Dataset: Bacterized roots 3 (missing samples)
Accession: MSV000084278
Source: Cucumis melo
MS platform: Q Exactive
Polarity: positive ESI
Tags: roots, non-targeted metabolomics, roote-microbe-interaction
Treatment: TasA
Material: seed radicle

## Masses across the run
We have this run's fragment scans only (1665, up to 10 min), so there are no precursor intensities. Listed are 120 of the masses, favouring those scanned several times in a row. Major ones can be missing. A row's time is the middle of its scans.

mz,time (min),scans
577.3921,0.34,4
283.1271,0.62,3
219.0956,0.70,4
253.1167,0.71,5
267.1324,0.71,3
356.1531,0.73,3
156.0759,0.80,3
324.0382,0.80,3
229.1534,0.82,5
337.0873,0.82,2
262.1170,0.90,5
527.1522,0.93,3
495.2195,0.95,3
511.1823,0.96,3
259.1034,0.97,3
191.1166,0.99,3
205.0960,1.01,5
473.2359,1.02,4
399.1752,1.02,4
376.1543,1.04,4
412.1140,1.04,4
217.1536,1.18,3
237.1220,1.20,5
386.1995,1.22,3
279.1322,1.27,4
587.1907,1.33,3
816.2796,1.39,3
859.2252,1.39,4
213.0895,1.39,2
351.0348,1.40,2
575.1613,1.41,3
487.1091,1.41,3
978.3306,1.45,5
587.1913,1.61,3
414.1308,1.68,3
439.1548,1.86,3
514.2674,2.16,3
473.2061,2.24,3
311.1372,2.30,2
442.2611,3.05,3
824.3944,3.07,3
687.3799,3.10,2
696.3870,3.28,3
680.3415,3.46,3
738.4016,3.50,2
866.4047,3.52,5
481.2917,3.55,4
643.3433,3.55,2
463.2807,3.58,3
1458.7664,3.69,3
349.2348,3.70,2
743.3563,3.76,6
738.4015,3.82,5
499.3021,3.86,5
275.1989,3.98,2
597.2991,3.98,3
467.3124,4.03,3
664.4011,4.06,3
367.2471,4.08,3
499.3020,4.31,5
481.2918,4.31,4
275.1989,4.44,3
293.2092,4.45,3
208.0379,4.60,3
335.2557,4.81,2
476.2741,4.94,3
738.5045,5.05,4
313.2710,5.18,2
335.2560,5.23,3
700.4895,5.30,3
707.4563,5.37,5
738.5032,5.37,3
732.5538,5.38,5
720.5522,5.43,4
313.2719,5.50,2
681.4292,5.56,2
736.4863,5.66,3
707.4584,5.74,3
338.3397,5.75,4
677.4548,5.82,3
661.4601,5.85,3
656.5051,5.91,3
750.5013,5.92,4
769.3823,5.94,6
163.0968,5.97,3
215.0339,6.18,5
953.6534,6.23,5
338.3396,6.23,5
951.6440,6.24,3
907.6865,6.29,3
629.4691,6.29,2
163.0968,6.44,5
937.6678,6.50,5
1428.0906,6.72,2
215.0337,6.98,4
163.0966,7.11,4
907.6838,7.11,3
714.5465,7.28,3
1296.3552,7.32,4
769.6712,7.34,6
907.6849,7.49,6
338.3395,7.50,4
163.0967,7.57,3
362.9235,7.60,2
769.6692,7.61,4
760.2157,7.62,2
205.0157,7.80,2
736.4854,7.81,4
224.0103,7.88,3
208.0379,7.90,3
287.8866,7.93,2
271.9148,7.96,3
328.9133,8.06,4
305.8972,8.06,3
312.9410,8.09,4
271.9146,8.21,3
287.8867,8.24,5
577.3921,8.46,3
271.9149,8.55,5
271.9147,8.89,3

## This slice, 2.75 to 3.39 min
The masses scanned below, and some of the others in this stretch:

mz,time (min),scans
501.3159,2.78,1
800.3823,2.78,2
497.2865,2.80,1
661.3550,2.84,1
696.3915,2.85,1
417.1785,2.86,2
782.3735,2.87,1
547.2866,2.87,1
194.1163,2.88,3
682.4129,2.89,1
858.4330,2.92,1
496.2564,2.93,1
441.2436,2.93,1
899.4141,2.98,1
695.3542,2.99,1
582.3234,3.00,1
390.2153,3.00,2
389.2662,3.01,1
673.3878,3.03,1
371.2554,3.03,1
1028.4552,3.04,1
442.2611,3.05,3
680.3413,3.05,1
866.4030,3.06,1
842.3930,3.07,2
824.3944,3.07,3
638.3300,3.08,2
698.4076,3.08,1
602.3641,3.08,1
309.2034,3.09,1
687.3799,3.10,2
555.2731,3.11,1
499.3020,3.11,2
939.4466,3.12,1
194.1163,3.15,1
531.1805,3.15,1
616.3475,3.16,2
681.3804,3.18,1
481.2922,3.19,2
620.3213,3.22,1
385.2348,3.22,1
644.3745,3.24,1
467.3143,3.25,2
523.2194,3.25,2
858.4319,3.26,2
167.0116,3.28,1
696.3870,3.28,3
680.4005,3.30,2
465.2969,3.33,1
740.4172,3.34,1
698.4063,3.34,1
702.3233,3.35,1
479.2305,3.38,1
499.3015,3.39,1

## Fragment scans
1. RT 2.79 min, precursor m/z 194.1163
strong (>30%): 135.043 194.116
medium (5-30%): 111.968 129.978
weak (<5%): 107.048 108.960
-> Composition C11H16NO2+; not identified further.
Chance of each structure for C11H16NO2 [M]+: (4-carboxyphenyl)methyl-trimethylazanium, C[N+](C)(C)Cc1ccc(C(=O)O)cc1 0.37; something else 0.63
Peak assignments: m/z 194.116 C11H16NO2+ (precursor); m/z 135.043 C8H7O2+ (C3H9N lost); m/z 107.048 C7H7O+ (C4H9NO lost)

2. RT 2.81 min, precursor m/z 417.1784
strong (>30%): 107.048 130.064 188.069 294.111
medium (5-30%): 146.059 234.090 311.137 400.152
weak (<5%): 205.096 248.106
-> Ion C25H25N2O4+, likely [M+H]+ of C25H24N2O4; structure open.
Peak assignments: m/z 400.152 C25H22NO4+ (NH3 lost); m/z 311.137 C18H19N2O3+; m/z 294.111 C18H16NO3+; m/z 234.090 C16H12NO+; m/z 188.069 C11H10NO2+; m/z 146.059 C9H8NO+; m/z 130.064 C9H8N+; m/z 107.048 C7H7O+

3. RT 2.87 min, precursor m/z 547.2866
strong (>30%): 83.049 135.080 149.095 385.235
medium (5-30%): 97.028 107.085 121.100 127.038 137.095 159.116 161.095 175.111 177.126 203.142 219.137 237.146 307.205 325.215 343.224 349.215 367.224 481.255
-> Composition C30H43O9+; not identified further.
Peak assignments: m/z 481.255 C29H37O6+; m/z 385.235 C24H33O4+; m/z 367.224 C24H31O3+; m/z 349.215 C24H29O2+; m/z 343.224 C22H31O3+; m/z 325.215 C22H29O2+; m/z 307.205 C22H27O+; m/z 219.137 C14H19O2+; m/z 203.142 C14H19O+; m/z 177.126 C12H17O+; m/z 175.111 C12H15O+; m/z 161.095 C11H13O+; m/z 159.116 C12H15+; m/z 149.095 C10H13O+; m/z 137.095 C9H13O+; m/z 135.080 C9H11O+; m/z 127.038 C6H7O3+; m/z 121.100 C9H13+; m/z 107.085 C8H11+; m/z 97.028 C5H5O2+; m/z 83.049 C5H7O+

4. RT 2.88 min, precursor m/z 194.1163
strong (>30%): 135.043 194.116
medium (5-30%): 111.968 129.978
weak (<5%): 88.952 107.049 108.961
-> Composition C11H16NO2+; not identified further.
Chance of each structure for C11H16NO2 [M]+: (4-carboxyphenyl)methyl-trimethylazanium, C[N+](C)(C)Cc1ccc(C(=O)O)cc1 0.37; something else 0.63
Peak assignments: m/z 194.116 C11H16NO2+ (precursor); m/z 135.043 C8H7O2+ (C3H9N lost); m/z 107.049 C7H7O+ (C4H9NO lost)

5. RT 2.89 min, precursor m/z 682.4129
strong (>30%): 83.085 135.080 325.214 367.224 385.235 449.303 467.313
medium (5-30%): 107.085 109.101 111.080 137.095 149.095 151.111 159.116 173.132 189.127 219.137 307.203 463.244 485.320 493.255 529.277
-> Ion C36H60NO11+, likely [M+NH4]+ of C36H56O11; structure open. Class: Steroids and steroid derivatives.
Peak assignments: m/z 385.235 C24H33O4+; m/z 367.224 C24H31O3+; m/z 325.214 C22H29O2+; m/z 307.203 C22H27O+; m/z 219.137 C14H19O2+; m/z 189.127 C13H17O+; m/z 173.132 C13H17+; m/z 159.116 C12H15+; m/z 151.111 C10H15O+; m/z 149.095 C10H13O+; m/z 137.095 C9H13O+; m/z 135.080 C9H11O+; m/z 111.080 C7H11O+; m/z 109.101 C8H13+; m/z 107.085 C8H11+; m/z 83.085 C6H11+

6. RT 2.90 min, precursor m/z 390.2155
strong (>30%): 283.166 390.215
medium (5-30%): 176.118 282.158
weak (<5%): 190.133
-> Ion formula probably C24H28N3O2+.
Peak assignments: m/z 390.215 C24H28N3O2+ (precursor); m/z 283.166 C17H21N3O+•; m/z 282.158 C17H20N3O+; m/z 190.133 C11H16N3+; m/z 176.118 C10H14N3+

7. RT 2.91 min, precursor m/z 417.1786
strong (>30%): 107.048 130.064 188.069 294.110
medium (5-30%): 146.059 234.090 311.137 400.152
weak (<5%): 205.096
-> Ion C25H25N2O4+, likely [M+H]+ of C25H24N2O4; structure open.
Peak assignments: m/z 400.152 C25H22NO4+ (NH3 lost); m/z 311.137 C18H19N2O3+; m/z 294.110 C18H16NO3+; m/z 234.090 C16H12NO+; m/z 205.096 C11H13N2O2+; m/z 188.069 C11H10NO2+; m/z 146.059 C9H8NO+; m/z 130.064 C9H8N+; m/z 107.048 C7H7O+

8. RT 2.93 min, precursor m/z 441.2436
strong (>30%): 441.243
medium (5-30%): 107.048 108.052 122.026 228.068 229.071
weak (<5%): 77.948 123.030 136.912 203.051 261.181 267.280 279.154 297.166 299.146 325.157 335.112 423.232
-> Ion formula probably C21H38NaO8+. A better scan would help confirm this.

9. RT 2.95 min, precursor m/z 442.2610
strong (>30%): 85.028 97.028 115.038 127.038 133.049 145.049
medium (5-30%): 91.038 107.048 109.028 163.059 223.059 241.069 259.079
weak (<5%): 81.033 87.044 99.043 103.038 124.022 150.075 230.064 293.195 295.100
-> Level 2: 2-octoxy-6-[[(2S,3R,4S,5R)-3,4,5-trihydroxyoxan-2-yl]oxymethyl]oxane-3,4,5-triol | C19H36O10 | [M+NH4]+ | OC1C(OCC2OC(OCCCCCCCC)C(O)C(O)C2O)OCC(O)C1O Regioisomers cannot be ruled out by MS2.
Peak assignments: m/z 293.195 C14H29O6+; m/z 241.069 C11H13O6+; m/z 223.059 C11H11O5+; m/z 163.059 C6H11O5+; m/z 150.075 C5H12NO4+; m/z 145.049 C6H9O4+; m/z 133.049 C5H9O4+; m/z 127.038 C6H7O3+; m/z 115.038 C5H7O3+; m/z 109.028 C6H5O2+; m/z 103.038 C4H7O3+; m/z 99.043 C5H7O2+; m/z 97.028 C5H5O2+; m/z 91.038 C3H7O3+; m/z 87.044 C4H7O2+; m/z 85.028 C4H5O2+

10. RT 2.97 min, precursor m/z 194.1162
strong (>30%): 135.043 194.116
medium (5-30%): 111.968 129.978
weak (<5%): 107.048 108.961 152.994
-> Composition C11H16NO2+; not identified further.
Chance of each structure for C11H16NO2 [M]+: (4-carboxyphenyl)methyl-trimethylazanium, C[N+](C)(C)Cc1ccc(C(=O)O)cc1 0.37; something else 0.63
Peak assignments: m/z 194.116 C11H16NO2+ (precursor); m/z 135.043 C8H7O2+ (C3H9N lost); m/z 107.048 C7H7O+ (C4H9NO lost)

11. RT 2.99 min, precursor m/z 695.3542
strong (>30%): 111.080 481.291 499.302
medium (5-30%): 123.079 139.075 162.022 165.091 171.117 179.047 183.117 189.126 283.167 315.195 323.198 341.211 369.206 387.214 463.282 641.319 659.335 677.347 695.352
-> By mass alone: 139.075 C8H11O2+, 123.079 C8H11O+, 111.080 C7H11O+. No formula scored well. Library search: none.

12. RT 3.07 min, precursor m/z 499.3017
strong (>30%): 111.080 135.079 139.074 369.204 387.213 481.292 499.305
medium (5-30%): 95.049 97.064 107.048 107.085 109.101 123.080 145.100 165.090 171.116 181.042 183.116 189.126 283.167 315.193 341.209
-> Composition C30H43O6+; not identified further.
Peak assignments: m/z 499.305 C30H43O6+ (precursor); m/z 481.292 C30H41O5+ (H2O lost); m/z 387.213 C23H31O5+; m/z 369.204 C23H29O4+; m/z 341.209 C22H29O3+; m/z 315.193 C20H27O3+; m/z 283.167 C19H23O2+; m/z 189.126 C13H17O+; m/z 183.116 C14H15+; m/z 171.116 C13H15+; m/z 165.090 C10H13O2+; m/z 145.100 C11H13+; m/z 139.074 C8H11O2+; m/z 135.079 C9H11O+; m/z 123.080 C8H11O+; m/z 111.080 C7H11O+; m/z 109.101 C8H13+; m/z 107.085 C8H11+; m/z 107.048 C7H7O+; m/z 97.064 C6H9O+; m/z 95.049 C6H7O+

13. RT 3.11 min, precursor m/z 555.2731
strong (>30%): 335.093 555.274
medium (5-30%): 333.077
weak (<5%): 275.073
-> Ion C26H44NaO11+, likely [M+Na]+ of C26H44O11; structure open.
Peak assignments: m/z 555.274 C26H44NaO11+ (precursor); m/z 335.093 C11H20NaO10+; m/z 333.077 C11H18NaO10+

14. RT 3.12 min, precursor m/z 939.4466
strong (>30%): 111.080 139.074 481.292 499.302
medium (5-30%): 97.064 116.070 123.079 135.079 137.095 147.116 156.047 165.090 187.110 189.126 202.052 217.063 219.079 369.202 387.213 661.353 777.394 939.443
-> Neutral losses: C6H10O5 to 777.394. By mass alone: 147.116 C11H15+, 137.095 C9H13O+, 123.079 C8H11O+, 116.070 C5H10NO2+, 111.080 C7H11O+, 97.064 C6H9O+. No formula scored well. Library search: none.

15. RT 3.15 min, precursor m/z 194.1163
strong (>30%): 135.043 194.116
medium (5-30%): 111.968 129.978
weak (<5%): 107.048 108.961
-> Composition C11H16NO2+; not identified further.
Chance of each structure for C11H16NO2 [M]+: (4-carboxyphenyl)methyl-trimethylazanium, C[N+](C)(C)Cc1ccc(C(=O)O)cc1 0.37; something else 0.63
Peak assignments: m/z 194.116 C11H16NO2+ (precursor); m/z 135.043 C8H7O2+ (C3H9N lost); m/z 107.048 C7H7O+ (C4H9NO lost)

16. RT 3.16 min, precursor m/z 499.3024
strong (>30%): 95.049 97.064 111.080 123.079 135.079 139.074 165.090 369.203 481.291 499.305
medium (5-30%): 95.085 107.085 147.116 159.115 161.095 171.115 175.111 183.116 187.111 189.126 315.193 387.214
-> Composition C30H43O6+; not identified further. Class: Steroids and steroid derivatives.
Peak assignments: m/z 499.305 C30H43O6+ (precursor); m/z 481.291 C30H41O5+ (H2O lost); m/z 387.214 C23H31O5+; m/z 369.203 C23H29O4+; m/z 315.193 C20H27O3+; m/z 189.126 C13H17O+; m/z 187.111 C13H15O+; m/z 183.116 C14H15+; m/z 175.111 C12H15O+; m/z 171.115 C13H15+; m/z 165.090 C10H13O2+; m/z 161.095 C11H13O+; m/z 159.115 C12H15+; m/z 147.116 C11H15+; m/z 139.074 C8H11O2+; m/z 135.079 C9H11O+; m/z 123.079 C8H11O+; m/z 111.080 C7H11O+; m/z 107.085 C8H11+; m/z 97.064 C6H9O+; m/z 95.085 C7H11+; m/z 95.049 C6H7O+

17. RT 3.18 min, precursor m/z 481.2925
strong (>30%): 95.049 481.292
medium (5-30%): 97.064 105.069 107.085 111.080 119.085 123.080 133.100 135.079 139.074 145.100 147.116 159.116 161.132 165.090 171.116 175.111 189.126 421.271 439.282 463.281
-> Composition C30H41O5+; not identified further.
Peak assignments: m/z 481.292 C30H41O5+ (precursor); m/z 463.281 C30H39O4+ (H2O lost); m/z 439.282 C28H39O4+ (C2H2O lost); m/z 421.271 C28H37O3+ (C2H4O2 lost); m/z 189.126 C13H17O+; m/z 175.111 C12H15O+; m/z 171.116 C13H15+; m/z 165.090 C10H13O2+; m/z 161.132 C12H17+; m/z 159.116 C12H15+; m/z 147.116 C11H15+; m/z 145.100 C11H13+; m/z 139.074 C8H11O2+; m/z 135.079 C9H11O+; m/z 133.100 C10H13+; m/z 123.080 C8H11O+; m/z 119.085 C9H11+; m/z 111.080 C7H11O+; m/z 107.085 C8H11+; m/z 105.069 C8H9+; m/z 97.064 C6H9O+; m/z 95.049 C6H7O+

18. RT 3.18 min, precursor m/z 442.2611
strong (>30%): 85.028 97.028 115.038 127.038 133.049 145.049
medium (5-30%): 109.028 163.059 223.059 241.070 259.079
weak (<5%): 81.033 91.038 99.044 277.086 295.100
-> Neutral formula C19H36O10 ([M+NH4]+); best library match 2-octoxy-6-[[(2S,3R,4S,5R)-3,4,5-trihydroxyoxan-2-yl]oxymethyl]oxane-3,4,5-triol, SMILES CCCCCCCCOC1OC(COC2OCC(O)C(O)C2O)C(O)C(O)C1O. A positional isomer or stereoisomer could give the same spectrum.
Peak assignments: m/z 241.070 C11H13O6+; m/z 223.059 C11H11O5+; m/z 163.059 C6H11O5+; m/z 145.049 C6H9O4+; m/z 133.049 C5H9O4+; m/z 127.038 C6H7O3+; m/z 115.038 C5H7O3+; m/z 109.028 C6H5O2+; m/z 99.044 C5H7O2+; m/z 97.028 C5H5O2+; m/z 91.038 C3H7O3+; m/z 85.028 C4H5O2+

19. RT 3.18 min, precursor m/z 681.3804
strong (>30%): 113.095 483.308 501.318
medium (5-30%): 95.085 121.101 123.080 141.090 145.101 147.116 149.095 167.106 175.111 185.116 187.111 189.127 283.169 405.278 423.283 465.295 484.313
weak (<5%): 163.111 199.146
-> Tentatively CC(C)(O)CCC(=O)C(C)(O)C1C(O)CC2(C)C3CC=C4C(CC(OC5OC(CO)C(O)C(O)C5O)C(=O)C4(C)C)C3(C)C(=O)CC12C or a related isomer (C36H56O12, [M+H]+).
Peak assignments: m/z 501.318 C30H45O6+; m/z 483.308 C30H43O5+; m/z 283.169 C19H23O2+; m/z 199.146 C15H19+; m/z 189.127 C13H17O+; m/z 187.111 C13H15O+; m/z 185.116 C10H17O3+; m/z 175.111 C12H15O+; m/z 167.106 C10H15O2+; m/z 163.111 C11H15O+; m/z 149.095 C10H13O+; m/z 147.116 C11H15+; m/z 145.101 C11H13+; m/z 141.090 C8H13O2+; m/z 123.080 C8H11O+; m/z 121.101 C9H13+; m/z 113.095 C7H13O+; m/z 95.085 C7H11+

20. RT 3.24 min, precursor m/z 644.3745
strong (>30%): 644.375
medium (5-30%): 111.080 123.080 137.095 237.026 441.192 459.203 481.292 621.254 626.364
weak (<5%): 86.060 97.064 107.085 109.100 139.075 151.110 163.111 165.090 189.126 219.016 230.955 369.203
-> Neutral losses: H2O to 626.364. By mass alone: 163.111 C11H15O+, 137.095 C9H13O+, 123.080 C8H11O+, 111.080 C7H11O+, 109.100 C8H13+, 107.085 C8H11+, 97.064 C6H9O+, 86.060 C4H8NO+. No formula scored well. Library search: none.

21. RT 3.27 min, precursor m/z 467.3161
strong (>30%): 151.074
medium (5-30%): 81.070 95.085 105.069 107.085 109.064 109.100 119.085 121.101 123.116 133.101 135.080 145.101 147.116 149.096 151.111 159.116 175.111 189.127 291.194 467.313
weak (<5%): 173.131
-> Ion formula probably C27H47O4S+. Class: Steroids and steroid derivatives. May be an in-source fragment.
Peak assignments: m/z 467.313 C27H47O4S+ (precursor); m/z 291.194 C18H27O3+; m/z 189.127 C13H17O+; m/z 175.111 C12H15O+; m/z 173.131 C13H17+; m/z 159.116 C12H15+; m/z 151.111 C10H15O+; m/z 151.074 C9H11O2+; m/z 149.096 C10H13O+; m/z 147.116 C11H15+; m/z 145.101 C11H13+; m/z 135.080 C9H11O+; m/z 133.101 C10H13+; m/z 123.116 C9H15+; m/z 121.101 C9H13+; m/z 119.085 C9H11+; m/z 109.100 C8H13+; m/z 109.064 C7H9O+; m/z 107.085 C8H11+; m/z 105.069 C8H9+; m/z 95.085 C7H11+; m/z 81.070 C6H9+

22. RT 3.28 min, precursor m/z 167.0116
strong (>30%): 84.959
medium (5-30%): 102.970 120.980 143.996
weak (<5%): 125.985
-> Likely inorganic or metal-containing ion.

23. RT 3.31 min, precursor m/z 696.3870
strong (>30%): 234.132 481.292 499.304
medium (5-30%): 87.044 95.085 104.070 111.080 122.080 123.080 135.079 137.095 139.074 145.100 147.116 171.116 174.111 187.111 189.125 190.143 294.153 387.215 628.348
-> Composition C36H58NO12+; not identified further.
Peak assignments: m/z 387.215 C23H31O5+; m/z 294.153 C12H24NO7+; m/z 234.132 C10H20NO5+; m/z 190.143 C9H20NO3+; m/z 189.125 C13H17O+; m/z 187.111 C13H15O+; m/z 174.111 C8H16NO3+; m/z 171.116 C13H15+; m/z 147.116 C11H15+; m/z 145.100 C11H13+; m/z 139.074 C8H11O2+; m/z 137.095 C9H13O+; m/z 135.079 C9H11O+; m/z 123.080 C8H11O+; m/z 122.080 C4H12NO3+; m/z 111.080 C7H11O+; m/z 104.070 C4H10NO2+; m/z 95.085 C7H11+; m/z 87.044 C4H7O2+

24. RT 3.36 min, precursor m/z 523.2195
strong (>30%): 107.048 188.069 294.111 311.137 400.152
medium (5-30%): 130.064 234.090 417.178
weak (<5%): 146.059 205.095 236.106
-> Ion C32H31N2O5+, likely [M+H]+ of C32H30N2O5; structure open.
Peak assignments: m/z 417.178 C25H25N2O4+; m/z 400.152 C25H22NO4+; m/z 311.137 C18H19N2O3+; m/z 294.111 C18H16NO3+; m/z 236.106 C16H14NO+; m/z 234.090 C16H12NO+; m/z 205.095 C11H13N2O2+; m/z 188.069 C11H10NO2+; m/z 146.059 C9H8NO+; m/z 130.064 C9H8N+; m/z 107.048 C7H7O+

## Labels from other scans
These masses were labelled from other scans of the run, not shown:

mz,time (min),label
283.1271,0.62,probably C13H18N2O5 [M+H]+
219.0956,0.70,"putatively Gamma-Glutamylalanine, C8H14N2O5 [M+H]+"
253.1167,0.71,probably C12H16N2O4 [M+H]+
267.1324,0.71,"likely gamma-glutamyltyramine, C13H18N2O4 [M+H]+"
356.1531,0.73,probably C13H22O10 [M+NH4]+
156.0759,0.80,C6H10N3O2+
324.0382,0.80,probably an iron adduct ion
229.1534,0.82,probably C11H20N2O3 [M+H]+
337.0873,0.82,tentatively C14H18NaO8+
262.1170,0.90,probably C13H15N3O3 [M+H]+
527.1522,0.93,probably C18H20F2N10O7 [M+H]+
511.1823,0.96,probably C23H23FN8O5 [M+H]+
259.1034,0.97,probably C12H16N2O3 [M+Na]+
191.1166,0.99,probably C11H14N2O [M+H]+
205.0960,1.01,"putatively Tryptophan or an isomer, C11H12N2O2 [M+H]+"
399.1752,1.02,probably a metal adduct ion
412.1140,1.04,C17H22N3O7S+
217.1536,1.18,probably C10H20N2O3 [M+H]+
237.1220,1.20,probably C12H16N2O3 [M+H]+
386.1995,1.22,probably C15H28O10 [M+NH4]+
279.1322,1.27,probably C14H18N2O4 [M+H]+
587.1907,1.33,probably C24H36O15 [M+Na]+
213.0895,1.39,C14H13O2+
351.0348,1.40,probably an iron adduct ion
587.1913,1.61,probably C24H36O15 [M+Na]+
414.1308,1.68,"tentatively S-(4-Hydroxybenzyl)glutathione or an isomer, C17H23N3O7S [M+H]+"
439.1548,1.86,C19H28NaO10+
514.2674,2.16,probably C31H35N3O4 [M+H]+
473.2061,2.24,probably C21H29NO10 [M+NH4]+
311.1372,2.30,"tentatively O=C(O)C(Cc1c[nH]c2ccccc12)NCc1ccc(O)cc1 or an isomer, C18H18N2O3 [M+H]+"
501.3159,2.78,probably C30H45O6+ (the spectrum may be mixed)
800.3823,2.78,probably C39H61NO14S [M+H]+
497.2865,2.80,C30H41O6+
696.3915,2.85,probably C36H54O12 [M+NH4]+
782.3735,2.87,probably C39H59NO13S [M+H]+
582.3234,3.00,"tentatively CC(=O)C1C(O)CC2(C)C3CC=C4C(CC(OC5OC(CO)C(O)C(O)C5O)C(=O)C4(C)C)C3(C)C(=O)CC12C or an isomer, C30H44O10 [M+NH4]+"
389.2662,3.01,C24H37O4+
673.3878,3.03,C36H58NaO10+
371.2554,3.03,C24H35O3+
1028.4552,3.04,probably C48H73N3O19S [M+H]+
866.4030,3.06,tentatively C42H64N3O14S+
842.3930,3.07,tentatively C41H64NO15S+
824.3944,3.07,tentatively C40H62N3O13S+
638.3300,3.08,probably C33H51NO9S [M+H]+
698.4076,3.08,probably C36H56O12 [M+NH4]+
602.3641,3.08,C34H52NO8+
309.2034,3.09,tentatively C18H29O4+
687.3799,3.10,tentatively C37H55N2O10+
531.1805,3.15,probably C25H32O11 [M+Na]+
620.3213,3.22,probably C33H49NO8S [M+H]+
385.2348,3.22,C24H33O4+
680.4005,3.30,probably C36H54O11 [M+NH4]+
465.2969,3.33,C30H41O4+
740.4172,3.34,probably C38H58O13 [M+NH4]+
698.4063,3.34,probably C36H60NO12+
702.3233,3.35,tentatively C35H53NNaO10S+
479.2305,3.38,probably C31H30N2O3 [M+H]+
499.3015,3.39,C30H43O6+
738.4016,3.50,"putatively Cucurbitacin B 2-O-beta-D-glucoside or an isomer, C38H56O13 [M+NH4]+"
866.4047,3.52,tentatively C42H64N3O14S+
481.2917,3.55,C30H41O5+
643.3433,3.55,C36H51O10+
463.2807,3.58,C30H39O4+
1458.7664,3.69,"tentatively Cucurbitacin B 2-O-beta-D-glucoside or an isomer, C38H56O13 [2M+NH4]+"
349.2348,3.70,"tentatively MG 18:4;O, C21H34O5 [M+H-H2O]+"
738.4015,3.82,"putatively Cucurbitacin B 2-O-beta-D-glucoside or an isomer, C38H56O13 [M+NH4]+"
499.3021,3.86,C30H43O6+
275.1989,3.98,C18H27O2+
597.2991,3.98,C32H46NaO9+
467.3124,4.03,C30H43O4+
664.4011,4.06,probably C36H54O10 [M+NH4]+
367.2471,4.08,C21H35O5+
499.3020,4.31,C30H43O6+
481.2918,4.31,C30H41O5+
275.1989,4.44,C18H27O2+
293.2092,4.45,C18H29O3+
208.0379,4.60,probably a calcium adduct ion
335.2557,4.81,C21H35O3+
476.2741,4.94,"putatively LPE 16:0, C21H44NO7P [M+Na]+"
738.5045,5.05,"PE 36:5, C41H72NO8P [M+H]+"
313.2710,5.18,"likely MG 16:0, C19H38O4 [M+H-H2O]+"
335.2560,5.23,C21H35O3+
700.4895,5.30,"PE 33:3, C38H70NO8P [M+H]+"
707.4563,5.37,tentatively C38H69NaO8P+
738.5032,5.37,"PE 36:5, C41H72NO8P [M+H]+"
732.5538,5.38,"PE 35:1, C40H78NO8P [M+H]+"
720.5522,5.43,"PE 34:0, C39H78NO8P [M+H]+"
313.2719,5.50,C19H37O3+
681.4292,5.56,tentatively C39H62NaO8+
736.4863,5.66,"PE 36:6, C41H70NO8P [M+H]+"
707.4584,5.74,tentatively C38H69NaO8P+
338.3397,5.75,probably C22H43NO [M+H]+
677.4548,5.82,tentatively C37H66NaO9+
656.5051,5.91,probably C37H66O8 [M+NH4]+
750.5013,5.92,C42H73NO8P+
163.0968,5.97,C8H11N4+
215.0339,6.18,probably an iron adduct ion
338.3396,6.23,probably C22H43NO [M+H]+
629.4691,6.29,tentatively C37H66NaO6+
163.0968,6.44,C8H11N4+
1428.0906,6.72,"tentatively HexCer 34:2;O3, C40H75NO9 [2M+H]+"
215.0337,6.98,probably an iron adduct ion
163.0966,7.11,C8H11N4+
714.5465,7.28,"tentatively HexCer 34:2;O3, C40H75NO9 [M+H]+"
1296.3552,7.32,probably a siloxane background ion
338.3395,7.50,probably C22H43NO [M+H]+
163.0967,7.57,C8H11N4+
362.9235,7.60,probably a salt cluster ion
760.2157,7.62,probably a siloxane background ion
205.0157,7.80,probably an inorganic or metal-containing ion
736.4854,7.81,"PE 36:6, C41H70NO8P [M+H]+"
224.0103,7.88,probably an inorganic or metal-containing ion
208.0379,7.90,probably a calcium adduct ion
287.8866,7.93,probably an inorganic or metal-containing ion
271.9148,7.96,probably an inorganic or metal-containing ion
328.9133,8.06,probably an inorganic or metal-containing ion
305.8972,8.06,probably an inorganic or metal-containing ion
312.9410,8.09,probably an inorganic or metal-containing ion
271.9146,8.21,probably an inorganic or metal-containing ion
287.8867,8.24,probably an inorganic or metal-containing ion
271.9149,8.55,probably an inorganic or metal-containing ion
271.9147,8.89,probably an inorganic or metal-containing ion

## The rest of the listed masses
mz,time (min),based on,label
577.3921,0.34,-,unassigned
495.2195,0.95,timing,probably [2M+Na]+ of the molecule that gives 259.1034 (C12H16N2O3)
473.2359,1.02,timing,probably [2M+H]+ of the molecule that gives 259.1034 (C12H16N2O3)
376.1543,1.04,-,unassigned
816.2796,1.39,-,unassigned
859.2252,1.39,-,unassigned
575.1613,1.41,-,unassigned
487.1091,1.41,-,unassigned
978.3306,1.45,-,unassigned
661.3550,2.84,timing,probably [M+H-H2O]+ of the molecule that gives 696.3915 (C36H54O12)
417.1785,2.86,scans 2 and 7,probably C25H24N2O4 [M+H]+
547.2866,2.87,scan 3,C30H43O9+
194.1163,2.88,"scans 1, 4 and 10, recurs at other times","C11H16NO2+ (perhaps background, or a peak's tail)"
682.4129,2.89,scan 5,probably C36H56O11 [M+NH4]+
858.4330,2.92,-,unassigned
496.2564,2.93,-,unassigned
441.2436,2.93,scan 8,tentatively C21H38NaO8+
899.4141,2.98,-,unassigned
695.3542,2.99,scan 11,unassigned
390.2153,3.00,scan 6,tentatively C24H28N3O2+
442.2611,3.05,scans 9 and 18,"putatively 2-octoxy-6-[[(2S,3R,4S,5R)-3,4,5-trihydroxyoxan-2-yl]oxymethyl]oxane-3,4,5-triol or an isomer, C19H36O10 [M+NH4]+"
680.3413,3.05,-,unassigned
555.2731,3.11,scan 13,probably C26H44O11 [M+Na]+
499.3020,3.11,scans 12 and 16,C30H43O6+
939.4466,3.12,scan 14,unassigned
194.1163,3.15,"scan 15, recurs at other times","C11H16NO2+ (perhaps background, or a peak's tail)"
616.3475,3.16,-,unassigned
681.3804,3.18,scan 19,"tentatively CC(C)(O)CCC(=O)C(C)(O)C1C(O)CC2(C)C3CC=C4C(CC(OC5OC(CO)C(O)C(O)C5O)C(=O)C4(C)C)C3(C)C(=O)CC12C or an isomer, C36H56O12 [M+H]+"
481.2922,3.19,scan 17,C30H41O5+
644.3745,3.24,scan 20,unassigned
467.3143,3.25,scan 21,tentatively C27H47O4S+
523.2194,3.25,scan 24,probably C32H30N2O5 [M+H]+
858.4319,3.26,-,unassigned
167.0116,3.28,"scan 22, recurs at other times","probably an inorganic or metal-containing ion (perhaps background, or a peak's tail)"
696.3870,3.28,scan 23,C36H58NO12+
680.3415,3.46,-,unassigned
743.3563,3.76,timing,probably [M+Na]+ of the molecule that gives 738.4015 (putatively Cucurbitacin B 2-O-beta-D-glucoside or an isomer)
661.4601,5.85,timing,probably [M+Na]+ of the molecule that gives 656.5051 (C37H66O8)
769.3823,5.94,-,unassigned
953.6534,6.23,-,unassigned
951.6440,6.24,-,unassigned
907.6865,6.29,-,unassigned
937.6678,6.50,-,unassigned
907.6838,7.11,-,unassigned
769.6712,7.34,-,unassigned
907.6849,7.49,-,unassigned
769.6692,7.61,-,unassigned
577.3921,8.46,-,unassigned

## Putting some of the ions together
- At 0.97 min, 3 masses probably come from one molecule, C12H16N2O3: 259.1034 [M+Na]+, 473.2359 [2M+H]+ and 495.2195 [2M+Na]+.
- At 2.85 min, 2 masses probably come from one molecule, C36H54O12: 696.3915 [M+NH4]+ and 661.3550 [M+H-H2O]+.
- At 3.82 min, 2 masses probably come from one molecule, putatively Cucurbitacin B 2-O-beta-D-glucoside or an isomer (C38H56O13): 738.4015 [M+NH4]+ and 743.3563 [M+Na]+.
- At 5.91 min, 2 masses probably come from one molecule, C37H66O8: 656.5051 [M+NH4]+ and 661.4601 [M+Na]+.